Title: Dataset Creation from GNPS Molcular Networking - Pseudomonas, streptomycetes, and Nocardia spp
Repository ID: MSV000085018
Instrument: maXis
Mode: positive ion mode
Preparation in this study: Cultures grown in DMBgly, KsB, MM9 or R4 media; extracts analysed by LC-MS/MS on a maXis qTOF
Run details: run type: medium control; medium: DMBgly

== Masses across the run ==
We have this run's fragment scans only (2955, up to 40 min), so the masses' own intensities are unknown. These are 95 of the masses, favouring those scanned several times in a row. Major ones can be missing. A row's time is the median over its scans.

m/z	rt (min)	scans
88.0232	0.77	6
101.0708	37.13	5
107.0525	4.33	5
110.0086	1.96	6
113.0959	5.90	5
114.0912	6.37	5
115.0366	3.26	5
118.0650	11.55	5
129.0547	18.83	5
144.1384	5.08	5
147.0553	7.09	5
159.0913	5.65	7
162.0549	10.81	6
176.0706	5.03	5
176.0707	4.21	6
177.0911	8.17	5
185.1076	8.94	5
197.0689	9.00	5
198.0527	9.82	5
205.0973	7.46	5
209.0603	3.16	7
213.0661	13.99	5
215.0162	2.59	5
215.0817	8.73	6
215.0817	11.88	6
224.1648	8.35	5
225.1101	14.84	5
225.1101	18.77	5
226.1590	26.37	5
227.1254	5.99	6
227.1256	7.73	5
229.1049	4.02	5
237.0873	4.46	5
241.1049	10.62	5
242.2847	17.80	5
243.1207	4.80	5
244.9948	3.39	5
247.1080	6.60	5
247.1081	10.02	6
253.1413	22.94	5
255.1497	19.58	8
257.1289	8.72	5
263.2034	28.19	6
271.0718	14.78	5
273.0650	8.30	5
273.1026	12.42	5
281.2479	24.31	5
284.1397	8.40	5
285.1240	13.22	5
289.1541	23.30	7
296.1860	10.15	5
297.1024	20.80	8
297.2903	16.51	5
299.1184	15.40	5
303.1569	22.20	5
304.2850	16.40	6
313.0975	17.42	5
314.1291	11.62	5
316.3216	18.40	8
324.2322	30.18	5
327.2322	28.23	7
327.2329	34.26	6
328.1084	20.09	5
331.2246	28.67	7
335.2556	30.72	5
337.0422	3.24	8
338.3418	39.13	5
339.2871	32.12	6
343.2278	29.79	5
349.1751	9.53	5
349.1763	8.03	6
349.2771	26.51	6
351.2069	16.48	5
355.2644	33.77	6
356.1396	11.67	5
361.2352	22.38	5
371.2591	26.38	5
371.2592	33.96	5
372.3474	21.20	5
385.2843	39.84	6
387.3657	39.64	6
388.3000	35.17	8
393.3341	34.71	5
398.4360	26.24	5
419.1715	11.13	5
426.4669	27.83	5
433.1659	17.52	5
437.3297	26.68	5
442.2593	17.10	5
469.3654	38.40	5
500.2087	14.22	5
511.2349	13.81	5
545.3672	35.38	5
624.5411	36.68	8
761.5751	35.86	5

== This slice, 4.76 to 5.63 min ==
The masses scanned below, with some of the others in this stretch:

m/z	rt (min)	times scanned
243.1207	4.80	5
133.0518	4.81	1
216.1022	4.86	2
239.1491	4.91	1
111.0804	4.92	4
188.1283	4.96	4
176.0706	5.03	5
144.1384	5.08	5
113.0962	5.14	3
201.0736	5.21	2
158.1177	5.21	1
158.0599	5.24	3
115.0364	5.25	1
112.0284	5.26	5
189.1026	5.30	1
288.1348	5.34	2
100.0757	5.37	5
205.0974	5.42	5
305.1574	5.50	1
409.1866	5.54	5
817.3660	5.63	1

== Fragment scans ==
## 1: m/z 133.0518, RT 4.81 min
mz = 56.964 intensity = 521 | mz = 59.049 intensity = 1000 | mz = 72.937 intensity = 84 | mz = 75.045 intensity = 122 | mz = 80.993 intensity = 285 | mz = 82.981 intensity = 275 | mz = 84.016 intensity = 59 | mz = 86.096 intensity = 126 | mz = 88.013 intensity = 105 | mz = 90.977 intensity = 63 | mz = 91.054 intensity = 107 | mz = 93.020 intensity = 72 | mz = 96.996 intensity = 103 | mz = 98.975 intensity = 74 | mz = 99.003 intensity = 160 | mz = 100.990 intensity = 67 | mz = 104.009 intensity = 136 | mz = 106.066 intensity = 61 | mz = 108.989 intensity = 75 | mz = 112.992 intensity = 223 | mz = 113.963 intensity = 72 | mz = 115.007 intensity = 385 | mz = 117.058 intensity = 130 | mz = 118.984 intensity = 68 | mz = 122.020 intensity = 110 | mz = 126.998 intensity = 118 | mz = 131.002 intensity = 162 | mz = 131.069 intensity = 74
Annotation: Low-mass fragments fit 91.054 C7H7+, 75.045 C3H7O2+.

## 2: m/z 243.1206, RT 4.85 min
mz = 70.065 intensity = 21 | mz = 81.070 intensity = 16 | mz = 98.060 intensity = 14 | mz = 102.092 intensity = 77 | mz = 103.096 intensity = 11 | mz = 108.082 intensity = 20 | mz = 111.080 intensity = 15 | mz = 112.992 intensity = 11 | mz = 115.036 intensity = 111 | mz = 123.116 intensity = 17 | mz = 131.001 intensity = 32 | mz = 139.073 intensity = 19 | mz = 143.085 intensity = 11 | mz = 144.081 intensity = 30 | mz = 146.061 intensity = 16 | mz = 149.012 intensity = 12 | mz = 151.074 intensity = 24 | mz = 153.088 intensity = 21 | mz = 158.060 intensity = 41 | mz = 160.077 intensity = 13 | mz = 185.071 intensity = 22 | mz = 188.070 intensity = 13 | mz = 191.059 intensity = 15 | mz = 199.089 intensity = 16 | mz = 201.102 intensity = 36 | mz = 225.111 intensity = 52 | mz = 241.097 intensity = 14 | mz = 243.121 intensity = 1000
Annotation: Neutral losses: H2O to 225.111. Low-mass fragments fit 144.081 C10H10N+, 143.085 C11H11+, 102.092 C5H12NO+, 98.060 C5H8NO+, 81.070 C6H9+, 70.065 C4H8N+.

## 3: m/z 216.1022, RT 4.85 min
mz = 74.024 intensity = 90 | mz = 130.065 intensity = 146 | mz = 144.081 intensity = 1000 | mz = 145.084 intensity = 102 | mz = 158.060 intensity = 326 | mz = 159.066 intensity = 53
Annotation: The ion is C13H14NO2+.
Peak assignments: 158.060 C10H8NO+ (loss of C3H6O); 144.081 C10H10N+ (loss of C3H4O2); 130.065 C9H8N+ (loss of C4H6O2); 74.024 C2H4NO2+

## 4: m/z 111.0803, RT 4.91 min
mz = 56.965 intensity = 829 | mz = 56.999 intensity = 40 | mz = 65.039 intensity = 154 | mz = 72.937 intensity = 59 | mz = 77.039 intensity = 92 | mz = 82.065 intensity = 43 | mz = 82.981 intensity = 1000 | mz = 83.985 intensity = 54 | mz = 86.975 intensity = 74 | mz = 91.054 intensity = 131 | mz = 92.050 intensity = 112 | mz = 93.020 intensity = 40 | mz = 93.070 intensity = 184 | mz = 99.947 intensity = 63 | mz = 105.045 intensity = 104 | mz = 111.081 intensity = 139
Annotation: Ion C7H11O+, likely [M+H]+ of C7H10O; structure open. Much of the strong signal is not assigned to this ion.

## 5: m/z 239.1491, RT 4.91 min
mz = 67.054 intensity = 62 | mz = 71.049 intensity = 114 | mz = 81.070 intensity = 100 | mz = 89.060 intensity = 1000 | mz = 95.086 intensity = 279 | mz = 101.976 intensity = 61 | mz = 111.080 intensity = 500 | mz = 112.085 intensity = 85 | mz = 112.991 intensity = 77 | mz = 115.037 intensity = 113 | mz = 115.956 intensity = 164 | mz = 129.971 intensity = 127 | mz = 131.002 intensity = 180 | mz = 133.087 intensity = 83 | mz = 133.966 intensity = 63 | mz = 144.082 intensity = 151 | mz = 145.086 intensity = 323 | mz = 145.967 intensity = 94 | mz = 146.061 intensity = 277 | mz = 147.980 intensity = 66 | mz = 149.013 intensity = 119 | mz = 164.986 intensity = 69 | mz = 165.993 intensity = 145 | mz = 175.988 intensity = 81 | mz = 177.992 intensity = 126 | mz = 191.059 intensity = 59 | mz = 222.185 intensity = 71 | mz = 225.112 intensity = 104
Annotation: Ion C10H23O6+, likely [M+H]+ of C10H22O6; structure open.
Possible structures for C10H22O6 [M+H]+ (probability): 0.35 pentaethylene glycol, OCCOCCOCCOCCOCCO; 0.65 something else
Peak assignments: 145.086 C7H13O3+; 133.087 C6H13O3+; 111.080 C7H11O+; 95.086 C7H11+; 89.060 C4H9O2+; 81.070 C6H9+; 71.049 C4H7O+; 67.054 C5H7+

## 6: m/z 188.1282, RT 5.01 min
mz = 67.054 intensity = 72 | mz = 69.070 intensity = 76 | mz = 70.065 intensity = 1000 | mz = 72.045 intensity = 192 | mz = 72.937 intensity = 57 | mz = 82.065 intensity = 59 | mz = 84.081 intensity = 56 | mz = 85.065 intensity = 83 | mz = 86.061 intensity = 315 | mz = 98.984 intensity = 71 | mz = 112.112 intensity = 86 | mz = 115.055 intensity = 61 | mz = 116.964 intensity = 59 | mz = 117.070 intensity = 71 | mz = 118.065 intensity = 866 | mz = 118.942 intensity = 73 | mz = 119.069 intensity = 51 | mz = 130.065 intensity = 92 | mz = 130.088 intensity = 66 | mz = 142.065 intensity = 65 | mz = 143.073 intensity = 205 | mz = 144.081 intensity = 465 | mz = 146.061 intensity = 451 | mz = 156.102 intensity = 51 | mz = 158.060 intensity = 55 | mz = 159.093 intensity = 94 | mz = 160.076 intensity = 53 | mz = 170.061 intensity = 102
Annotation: Best ion formula, uncertain: C9H18NO3+. This spectrum alone may not be enough to confirm it.
Peak assignments: 156.102 C8H14NO2+ (loss of CH4O); 118.065 C8H8N+; 117.070 C9H9+; 112.112 C7H14N+ (loss of C2H4O3); 86.061 C4H8NO+; 85.065 C5H9O+; 84.081 C5H10N+; 82.065 C5H8N+; 72.045 C3H6NO+; 70.065 C4H8N+; 69.070 C5H9+; 67.054 C5H7+

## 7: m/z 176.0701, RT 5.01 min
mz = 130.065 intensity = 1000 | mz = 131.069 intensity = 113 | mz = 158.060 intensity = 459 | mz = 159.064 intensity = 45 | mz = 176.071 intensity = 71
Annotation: Ion C10H10NO2+, likely [M+H]+ of C10H9NO2; structure open.
Peak assignments: 176.071 precursor; 158.060 C10H8NO+ (loss of H2O); 130.065 C9H8N+ (loss of CH2O2)

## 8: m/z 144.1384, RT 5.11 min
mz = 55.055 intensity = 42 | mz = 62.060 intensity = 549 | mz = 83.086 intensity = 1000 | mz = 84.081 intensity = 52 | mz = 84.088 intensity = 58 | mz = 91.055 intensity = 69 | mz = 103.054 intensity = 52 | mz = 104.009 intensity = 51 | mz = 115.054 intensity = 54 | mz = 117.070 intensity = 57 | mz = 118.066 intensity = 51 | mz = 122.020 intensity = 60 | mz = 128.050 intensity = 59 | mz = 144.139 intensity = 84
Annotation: Ion C8H18NO+, likely [M+H]+ of C8H17NO; structure open.
Possible structures for C8H17NO [M+H]+ (probability): 0.11 2-(cyclohexylamino)ethanol, OCCNC1CCCCC1; 0.89 something else
Peak assignments: 144.139 precursor; 84.081 C5H10N+ (loss of C3H8O); 83.086 C6H11+ (loss of C2H7NO); 62.060 C2H8NO+ (loss of C6H10); 55.055 C4H7+ (loss of C4H11NO)

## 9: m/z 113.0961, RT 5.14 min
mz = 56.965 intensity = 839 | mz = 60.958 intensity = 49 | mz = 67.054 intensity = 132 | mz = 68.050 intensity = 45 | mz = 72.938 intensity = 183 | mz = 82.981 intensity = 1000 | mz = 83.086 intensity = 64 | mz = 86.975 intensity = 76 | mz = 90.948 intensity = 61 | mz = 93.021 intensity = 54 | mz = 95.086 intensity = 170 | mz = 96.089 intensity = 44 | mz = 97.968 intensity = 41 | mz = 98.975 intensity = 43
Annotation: Ion C7H13O+, likely [M+H]+ of C7H12O; structure open. Much of the strong signal is not assigned to this ion.

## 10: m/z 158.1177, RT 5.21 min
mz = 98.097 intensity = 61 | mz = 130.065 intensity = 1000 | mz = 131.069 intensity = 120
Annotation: Best ion formula, uncertain: C8H16NO2+. This spectrum alone may not be enough to confirm it. Much of the strong signal is not assigned to this ion.

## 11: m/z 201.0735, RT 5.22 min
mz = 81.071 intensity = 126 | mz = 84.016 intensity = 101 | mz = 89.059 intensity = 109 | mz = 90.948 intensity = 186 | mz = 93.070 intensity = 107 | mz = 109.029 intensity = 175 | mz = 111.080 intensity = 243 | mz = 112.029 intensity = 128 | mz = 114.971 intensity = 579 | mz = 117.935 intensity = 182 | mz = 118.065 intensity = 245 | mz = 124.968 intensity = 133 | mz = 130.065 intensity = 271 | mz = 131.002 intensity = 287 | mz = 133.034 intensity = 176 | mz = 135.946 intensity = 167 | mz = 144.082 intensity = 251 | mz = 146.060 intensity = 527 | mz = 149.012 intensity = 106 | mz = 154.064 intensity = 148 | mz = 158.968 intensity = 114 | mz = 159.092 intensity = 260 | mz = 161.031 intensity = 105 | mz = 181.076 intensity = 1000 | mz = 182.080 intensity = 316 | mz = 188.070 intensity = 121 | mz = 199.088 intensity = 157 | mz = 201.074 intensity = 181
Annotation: Low-mass fragments fit 93.070 C7H9+, 89.059 C4H9O2+.

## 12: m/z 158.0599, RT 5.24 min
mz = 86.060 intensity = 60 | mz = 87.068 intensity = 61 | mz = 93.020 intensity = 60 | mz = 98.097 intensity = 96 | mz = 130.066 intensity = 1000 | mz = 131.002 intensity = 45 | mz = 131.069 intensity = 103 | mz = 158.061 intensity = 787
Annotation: Best ion formula, uncertain: C10H8NO+. Another ion of the same compound would help confirm this.
Peak assignments: 158.061 precursor; 130.066 C9H8N+ (loss of CO)

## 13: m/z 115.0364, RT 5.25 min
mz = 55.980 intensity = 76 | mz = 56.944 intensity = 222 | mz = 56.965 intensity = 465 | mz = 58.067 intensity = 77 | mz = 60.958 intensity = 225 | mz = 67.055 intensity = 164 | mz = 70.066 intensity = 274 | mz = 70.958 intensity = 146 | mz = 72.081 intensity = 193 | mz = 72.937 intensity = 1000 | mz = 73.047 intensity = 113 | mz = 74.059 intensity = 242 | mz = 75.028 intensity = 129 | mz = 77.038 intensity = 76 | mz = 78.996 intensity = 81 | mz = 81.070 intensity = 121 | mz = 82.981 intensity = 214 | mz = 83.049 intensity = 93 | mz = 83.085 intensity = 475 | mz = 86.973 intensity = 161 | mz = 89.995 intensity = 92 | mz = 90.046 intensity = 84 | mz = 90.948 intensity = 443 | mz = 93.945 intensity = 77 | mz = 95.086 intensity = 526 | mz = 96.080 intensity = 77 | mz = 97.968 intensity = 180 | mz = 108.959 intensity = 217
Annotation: No confident match or formula.

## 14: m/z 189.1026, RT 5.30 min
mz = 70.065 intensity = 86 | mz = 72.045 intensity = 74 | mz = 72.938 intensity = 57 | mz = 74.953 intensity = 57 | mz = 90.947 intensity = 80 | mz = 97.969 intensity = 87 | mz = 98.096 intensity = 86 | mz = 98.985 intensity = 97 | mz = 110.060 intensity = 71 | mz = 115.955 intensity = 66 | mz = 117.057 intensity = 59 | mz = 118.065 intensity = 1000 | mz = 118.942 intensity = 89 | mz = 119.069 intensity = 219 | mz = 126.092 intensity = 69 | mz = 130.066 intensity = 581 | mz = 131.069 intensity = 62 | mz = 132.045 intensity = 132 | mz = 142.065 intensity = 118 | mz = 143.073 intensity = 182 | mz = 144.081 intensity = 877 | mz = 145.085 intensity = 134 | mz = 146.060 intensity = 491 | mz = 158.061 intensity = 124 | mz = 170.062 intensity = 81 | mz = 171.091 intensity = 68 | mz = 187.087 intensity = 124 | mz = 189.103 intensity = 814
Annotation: Best ion formula, uncertain: C11H13N2O+. This spectrum alone may not be enough to confirm it.
Possible structures for C11H12N2O [M+H]+ (probability): 0.29 N-[2-(1H-indol-3-yl)ethyl]formamide, O=CNCCc1c[nH]c2ccccc12; 0.03 N-[1-(1H-indol-3-yl)ethyl]formamide, CC(NC=O)c1c[nH]c2ccccc12; 0.68 something else
Peak assignments: 189.103 precursor; 171.091 C11H11N2+ (loss of H2O); 158.061 C10H8NO+ (loss of CH5N); 146.060 C9H8NO+ (loss of C2H5N); 144.081 C10H10N+ (loss of CH3NO); 143.073 C10H9N+•; 142.065 C10H8N+ (loss of CH5NO); 132.045 C8H6NO+ (loss of C3H7N); 130.066 C9H8N+ (loss of C2H5NO); 118.065 C8H8N+ (loss of C3H5NO); 110.060 C6H8NO+ (loss of C5H5N); 72.045 C3H6NO+; 70.065 C4H8N+

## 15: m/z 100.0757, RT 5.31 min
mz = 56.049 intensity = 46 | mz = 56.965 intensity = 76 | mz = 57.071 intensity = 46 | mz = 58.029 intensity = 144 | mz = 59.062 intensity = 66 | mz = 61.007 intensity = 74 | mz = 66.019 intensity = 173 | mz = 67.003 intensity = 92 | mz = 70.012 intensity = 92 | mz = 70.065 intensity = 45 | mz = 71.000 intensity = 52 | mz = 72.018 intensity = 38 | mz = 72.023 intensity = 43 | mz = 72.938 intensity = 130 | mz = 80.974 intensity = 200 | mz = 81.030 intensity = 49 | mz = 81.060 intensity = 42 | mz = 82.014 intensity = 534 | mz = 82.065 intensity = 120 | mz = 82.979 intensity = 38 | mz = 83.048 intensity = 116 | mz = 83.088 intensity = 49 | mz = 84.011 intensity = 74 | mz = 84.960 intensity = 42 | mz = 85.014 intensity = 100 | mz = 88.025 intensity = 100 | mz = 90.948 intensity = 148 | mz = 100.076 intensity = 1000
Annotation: The ion is C5H10NO+.

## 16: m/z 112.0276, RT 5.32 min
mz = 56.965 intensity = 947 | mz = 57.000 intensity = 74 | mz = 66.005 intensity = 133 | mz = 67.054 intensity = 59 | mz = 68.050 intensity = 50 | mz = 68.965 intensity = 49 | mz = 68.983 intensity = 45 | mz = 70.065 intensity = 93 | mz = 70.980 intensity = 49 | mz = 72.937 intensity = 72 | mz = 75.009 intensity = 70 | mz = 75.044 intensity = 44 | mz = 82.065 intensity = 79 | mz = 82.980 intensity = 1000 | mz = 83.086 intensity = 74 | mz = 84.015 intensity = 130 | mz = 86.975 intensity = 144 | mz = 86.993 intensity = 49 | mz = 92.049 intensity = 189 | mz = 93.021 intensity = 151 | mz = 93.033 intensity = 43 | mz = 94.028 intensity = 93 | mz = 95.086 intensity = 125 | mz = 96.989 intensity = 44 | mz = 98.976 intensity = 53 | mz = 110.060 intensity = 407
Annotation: Not annotated.

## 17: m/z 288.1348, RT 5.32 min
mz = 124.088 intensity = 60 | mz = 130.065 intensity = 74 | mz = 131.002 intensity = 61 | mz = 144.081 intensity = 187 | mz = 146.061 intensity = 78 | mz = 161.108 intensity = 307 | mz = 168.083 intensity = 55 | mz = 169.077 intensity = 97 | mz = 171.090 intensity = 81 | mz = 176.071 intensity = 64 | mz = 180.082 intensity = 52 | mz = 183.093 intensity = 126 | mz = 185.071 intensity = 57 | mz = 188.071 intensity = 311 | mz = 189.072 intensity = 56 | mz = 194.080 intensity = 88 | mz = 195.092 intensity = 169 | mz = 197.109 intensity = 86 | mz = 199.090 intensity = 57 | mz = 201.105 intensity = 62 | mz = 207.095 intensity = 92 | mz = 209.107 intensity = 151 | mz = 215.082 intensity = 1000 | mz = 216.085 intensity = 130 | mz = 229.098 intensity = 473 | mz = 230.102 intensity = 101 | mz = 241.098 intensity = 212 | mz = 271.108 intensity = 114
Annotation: Tentative formulas, best first: C15H18N3O3+, score 0.87. The first would be C15H17N3O3 as [M+H]+. If C15H18N3O3+: fragments: 271.108 C15H15N2O3+, 241.098 C14H13N2O2+, 229.098 C13H13N2O2+, 215.082 C12H11N2O2+, 209.107 C14H13N2+, 197.109 C13H13N2+, 195.092 C13H11N2+, 188.071 C11H10NO2+, 185.071 C11H9N2O+, 183.093 C12H11N2+, 176.071 C10H10NO2+, 169.077 C11H9N2+, 161.108 C10H13N2+, 146.061 C9H8NO+, 144.081 C10H10N+, 130.065 C9H8N+.

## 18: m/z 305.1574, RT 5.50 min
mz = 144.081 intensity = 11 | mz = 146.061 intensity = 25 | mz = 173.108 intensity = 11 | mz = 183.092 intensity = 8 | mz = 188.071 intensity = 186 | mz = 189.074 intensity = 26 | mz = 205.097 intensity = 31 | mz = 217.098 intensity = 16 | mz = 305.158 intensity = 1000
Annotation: Unknown.

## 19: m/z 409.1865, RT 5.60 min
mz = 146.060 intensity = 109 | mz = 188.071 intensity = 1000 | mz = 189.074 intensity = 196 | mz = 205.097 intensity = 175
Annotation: The ion is C22H25N4O4+.
Peak assignments: 205.097 C11H13N2O2+; 188.071 C11H10NO2+; 146.060 C9H8NO+

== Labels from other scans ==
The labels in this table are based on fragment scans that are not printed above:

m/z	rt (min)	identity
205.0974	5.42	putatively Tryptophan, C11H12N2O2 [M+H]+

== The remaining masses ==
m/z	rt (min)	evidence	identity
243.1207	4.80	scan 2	unassigned
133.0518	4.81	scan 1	unassigned
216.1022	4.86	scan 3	C13H14NO2+
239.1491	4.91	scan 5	probably C10H22O6 [M+H]+
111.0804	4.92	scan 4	probably C7H10O [M+H]+ (the spectrum may be mixed)
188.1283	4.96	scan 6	tentatively C9H18NO3+
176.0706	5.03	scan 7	probably C10H9NO2 [M+H]+
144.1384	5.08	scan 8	probably C8H17NO [M+H]+
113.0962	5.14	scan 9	probably C7H12O [M+H]+ (the spectrum may be mixed)
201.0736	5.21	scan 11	unassigned
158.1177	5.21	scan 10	tentatively C8H16NO2+ (the spectrum may be mixed)
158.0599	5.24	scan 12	tentatively C10H8NO+
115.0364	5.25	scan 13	unassigned
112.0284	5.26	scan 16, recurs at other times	unassigned (perhaps background, or a peak's tail)
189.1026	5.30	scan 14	tentatively C11H13N2O+
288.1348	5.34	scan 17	unassigned
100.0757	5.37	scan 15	probably C5H10NO+
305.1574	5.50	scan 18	unassigned
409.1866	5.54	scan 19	C22H25N4O4+
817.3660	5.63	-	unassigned